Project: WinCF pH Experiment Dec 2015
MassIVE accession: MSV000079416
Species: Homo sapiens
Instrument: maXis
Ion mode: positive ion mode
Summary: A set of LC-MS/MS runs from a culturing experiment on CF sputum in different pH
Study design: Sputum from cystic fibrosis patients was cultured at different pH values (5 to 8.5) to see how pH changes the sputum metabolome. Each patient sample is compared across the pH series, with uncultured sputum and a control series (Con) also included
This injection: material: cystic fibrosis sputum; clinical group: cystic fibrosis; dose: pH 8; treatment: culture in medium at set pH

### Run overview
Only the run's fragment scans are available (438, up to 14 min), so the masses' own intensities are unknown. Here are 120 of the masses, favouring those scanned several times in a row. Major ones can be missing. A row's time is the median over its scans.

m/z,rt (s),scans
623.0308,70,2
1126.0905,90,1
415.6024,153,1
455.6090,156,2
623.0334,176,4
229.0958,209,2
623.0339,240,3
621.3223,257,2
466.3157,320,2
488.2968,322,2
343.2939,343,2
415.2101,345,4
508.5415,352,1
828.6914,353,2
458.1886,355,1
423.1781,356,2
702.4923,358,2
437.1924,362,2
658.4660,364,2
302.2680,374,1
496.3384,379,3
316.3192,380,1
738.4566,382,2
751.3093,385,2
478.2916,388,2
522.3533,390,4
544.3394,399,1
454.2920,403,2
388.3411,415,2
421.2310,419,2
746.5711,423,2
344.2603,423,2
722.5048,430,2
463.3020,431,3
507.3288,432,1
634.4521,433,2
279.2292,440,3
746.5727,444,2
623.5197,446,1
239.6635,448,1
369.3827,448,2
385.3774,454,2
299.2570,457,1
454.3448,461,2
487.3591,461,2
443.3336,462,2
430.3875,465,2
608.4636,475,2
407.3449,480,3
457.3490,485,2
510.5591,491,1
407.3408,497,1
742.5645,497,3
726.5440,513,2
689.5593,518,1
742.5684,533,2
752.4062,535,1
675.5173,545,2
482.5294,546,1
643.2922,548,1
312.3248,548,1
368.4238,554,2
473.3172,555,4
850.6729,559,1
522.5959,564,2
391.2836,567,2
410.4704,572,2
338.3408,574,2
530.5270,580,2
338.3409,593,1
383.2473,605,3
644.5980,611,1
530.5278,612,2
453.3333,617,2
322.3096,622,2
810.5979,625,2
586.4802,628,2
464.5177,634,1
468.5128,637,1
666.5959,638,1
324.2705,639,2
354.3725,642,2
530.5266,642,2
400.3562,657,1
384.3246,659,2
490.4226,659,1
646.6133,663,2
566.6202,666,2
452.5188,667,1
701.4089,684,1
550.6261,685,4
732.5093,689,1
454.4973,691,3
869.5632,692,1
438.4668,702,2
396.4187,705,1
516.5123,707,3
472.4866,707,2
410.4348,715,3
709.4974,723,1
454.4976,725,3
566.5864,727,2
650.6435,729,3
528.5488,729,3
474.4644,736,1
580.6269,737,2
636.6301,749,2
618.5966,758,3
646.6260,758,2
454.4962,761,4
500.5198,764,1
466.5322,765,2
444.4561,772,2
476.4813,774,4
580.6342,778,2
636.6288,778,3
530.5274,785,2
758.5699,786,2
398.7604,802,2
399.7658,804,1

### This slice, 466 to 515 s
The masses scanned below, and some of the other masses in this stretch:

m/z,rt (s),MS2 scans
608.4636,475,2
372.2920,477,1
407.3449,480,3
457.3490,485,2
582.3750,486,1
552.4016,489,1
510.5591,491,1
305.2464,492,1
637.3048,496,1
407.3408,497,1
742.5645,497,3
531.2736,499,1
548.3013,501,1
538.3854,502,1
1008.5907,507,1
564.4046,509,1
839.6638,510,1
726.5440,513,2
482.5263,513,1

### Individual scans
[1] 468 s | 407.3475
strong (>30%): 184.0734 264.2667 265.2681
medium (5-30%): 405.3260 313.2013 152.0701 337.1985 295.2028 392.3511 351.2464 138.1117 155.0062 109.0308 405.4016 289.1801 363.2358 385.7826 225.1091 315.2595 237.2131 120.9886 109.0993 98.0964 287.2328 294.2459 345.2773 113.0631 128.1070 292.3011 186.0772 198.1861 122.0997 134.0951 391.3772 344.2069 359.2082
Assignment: Small ions: 128.1070 C7H14NO+, 98.0964 C6H12N+.

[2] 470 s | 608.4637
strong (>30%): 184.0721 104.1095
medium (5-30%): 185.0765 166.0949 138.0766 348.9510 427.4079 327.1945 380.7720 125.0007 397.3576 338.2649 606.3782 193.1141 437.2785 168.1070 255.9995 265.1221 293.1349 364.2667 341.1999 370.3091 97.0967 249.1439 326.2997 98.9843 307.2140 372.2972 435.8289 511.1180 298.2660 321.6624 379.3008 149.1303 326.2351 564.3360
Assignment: A weak lead: LPC 24:0, C32H66NO7P, [M+H]+.

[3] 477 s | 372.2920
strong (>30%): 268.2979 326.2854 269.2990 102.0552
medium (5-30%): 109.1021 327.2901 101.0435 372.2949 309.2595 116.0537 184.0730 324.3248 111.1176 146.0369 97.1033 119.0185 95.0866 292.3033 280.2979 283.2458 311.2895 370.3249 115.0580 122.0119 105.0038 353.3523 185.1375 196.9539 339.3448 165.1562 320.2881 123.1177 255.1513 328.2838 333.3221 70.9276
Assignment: Small ions: 111.1176 C8H15+, 102.0552 C4H8NO2+.

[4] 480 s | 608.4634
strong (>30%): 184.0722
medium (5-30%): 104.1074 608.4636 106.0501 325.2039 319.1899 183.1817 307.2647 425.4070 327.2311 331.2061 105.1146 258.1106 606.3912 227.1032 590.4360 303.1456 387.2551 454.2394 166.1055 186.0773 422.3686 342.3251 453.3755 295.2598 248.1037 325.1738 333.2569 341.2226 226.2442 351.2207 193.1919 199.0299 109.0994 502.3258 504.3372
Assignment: [M+H]+ of LPC 24:0, C32H66NO7P (rule-based lipid annotation).
Peak assignments:
  104.1074 C5H14NO+
  106.0501 C3H8NO3+
  227.1032 C8H20O5P+
  248.1037 C10H19NO4P+
  319.1899 C19H27O4+
  325.1738 C14H30O6P+
  327.2311 C22H31O2+
  333.2569 C25H33+
  608.4636 precursor

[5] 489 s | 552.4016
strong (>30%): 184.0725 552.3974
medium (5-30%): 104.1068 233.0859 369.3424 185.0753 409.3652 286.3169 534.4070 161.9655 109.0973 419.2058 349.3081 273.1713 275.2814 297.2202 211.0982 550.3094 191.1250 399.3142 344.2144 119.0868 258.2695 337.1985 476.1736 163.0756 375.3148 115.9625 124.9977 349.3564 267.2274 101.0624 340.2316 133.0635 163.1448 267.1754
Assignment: Fragments are those of a lysophosphatidylcholine. Mass fits LPC 20:0, C28H58NO7P, as [M+H]+.
Peak assignments:
  104.1068 C5H14NO+
  133.0635 C9H9O+
  163.0756 C10H11O2+
  273.1713 C17H23NO2+•
  297.2202 C21H29O+
  399.3142 C26H41NO2+•
  409.3652 C26H49O3+
  552.3974 precursor

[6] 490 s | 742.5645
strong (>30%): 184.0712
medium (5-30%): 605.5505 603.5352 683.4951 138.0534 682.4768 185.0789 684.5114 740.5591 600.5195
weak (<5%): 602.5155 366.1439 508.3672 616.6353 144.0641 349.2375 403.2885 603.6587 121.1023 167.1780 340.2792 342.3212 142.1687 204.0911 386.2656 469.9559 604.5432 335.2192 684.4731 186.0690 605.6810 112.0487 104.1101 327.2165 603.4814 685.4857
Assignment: Best ion formula, uncertain: C42H81NO7P+. This scan alone may not settle the call. Estimated probability 0.68.
Peak assignments:
  138.0534 C7H8NO2+
  144.0641 C6H10NO3+
  185.0789 C9H13O4+
  349.2375 C21H33O4+
  603.5352 C39H71O4+
  605.5505 C39H73O4+
  683.4951 C39H72O7P+ (C3H9N lost)

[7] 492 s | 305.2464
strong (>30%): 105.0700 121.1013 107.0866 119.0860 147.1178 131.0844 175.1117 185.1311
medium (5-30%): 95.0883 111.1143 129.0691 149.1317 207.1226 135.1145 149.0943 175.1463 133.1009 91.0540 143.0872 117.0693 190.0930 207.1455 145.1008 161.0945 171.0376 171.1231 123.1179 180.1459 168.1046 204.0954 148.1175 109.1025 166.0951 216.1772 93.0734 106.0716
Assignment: Ion formula C20H33O2+; adduct and structure open.

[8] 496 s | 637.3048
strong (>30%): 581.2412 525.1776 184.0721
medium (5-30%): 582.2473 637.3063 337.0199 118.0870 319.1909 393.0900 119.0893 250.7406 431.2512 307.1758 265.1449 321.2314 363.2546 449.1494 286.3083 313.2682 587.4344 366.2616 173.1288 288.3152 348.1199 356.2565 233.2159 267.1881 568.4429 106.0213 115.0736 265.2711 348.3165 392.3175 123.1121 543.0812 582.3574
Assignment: Losses from the precursor: C4H8 to 581.2412.

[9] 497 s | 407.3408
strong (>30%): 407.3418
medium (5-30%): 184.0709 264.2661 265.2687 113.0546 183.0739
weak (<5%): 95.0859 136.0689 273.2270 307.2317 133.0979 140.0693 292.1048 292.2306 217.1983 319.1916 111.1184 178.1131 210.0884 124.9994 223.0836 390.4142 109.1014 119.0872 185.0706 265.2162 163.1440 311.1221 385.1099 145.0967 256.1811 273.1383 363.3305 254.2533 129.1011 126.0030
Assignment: Small ions: 109.1014 C8H13+, 95.0859 C7H11+.

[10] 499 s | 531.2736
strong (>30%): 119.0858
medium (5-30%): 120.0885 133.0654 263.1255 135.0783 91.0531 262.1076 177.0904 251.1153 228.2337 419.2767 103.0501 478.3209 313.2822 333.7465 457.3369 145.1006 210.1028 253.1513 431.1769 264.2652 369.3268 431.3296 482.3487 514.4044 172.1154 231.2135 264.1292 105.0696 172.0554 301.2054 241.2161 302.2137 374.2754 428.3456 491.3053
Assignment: Small ions: 145.1006 C11H13+, 119.0858 C9H11+, 105.0696 C8H9+.

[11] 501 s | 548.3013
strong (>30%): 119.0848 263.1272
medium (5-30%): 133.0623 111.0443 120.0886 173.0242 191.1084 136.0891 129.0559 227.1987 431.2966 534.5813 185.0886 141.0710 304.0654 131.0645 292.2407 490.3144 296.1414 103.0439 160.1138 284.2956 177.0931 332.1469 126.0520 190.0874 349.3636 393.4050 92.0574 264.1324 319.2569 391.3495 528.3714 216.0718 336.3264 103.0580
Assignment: Small ions: 119.0848 C9H11+, 111.0443 C6H7O2+.

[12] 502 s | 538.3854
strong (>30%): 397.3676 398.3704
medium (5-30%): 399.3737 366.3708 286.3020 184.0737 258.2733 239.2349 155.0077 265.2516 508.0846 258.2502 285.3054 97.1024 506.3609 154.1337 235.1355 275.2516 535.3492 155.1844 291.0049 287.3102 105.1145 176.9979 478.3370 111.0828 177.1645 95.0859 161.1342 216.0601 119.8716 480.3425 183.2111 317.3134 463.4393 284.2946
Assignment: Best ion formula, uncertain: C27H57NO7P+. Estimated probability 0.75. Likely class: Glycerophospholipids.
Peak assignments:
  95.0859 C7H11+
  183.2111 C13H27+
  239.2349 C16H31O+
  265.2516 C18H33O+
  284.2946 C18H38NO+
  366.3708 C24H48NO+
  397.3676 C25H49O3+
  480.3425 C24H51NO6P+ (C3H6O lost)
  506.3609 C26H53NO6P+ (CH4O lost)

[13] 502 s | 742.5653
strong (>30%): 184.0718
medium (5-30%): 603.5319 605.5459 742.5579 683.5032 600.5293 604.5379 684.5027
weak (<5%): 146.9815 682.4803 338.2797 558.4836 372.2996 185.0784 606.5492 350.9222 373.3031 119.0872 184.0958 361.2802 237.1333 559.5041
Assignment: A weak lead: PC O-34:3, C42H80NO7P, [M+H]+. This scan alone may not settle the call. Estimated probability 0.63.
Peak assignments:
  338.2797 C17H41NO3P+
  558.4836 C36H64NO3+
  603.5319 C39H71O4+
  605.5459 C39H73O4+
  683.5032 C39H72O7P+ (C3H9N lost)

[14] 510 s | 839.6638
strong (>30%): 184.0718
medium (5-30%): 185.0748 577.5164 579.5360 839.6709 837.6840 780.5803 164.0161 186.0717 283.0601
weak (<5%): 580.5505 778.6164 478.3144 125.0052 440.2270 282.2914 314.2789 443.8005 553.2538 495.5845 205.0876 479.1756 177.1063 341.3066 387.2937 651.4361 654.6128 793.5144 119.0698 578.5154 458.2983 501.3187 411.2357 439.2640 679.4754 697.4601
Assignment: A weak lead: PC O-40:5, C48H88NO7P, [M+NH4]+. This scan alone may not settle the call. Estimated probability 0.57.

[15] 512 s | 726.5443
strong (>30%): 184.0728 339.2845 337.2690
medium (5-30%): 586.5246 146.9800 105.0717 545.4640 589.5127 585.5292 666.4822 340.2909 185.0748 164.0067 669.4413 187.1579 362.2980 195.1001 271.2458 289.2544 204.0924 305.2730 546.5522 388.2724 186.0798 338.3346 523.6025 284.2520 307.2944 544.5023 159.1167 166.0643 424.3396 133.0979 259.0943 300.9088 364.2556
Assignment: Best ion formula, uncertain: C41H77NO7P+. This scan alone may not settle the call.

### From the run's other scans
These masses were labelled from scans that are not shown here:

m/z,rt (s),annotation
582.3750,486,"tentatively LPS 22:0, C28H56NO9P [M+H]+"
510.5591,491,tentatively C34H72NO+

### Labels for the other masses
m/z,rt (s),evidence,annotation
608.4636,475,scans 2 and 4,"LPC 24:0, C32H66NO7P [M+H]+"
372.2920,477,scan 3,unlabelled
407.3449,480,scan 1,unlabelled
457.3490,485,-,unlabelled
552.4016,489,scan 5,"LPC 20:0, C28H58NO7P [M+H]+"
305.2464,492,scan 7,probably C20H33O2+
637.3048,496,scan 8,unlabelled
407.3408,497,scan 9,unlabelled
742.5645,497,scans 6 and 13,"tentatively PC O-34:3, C42H80NO7P [M+H]+"
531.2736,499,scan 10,unlabelled
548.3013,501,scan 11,unlabelled
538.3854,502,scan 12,tentatively C27H57NO7P+
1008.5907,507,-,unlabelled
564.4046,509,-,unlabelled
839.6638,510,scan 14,"tentatively PC O-40:5, C48H88NO7P [M+NH4]+"
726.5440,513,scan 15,tentatively C41H77NO7P+
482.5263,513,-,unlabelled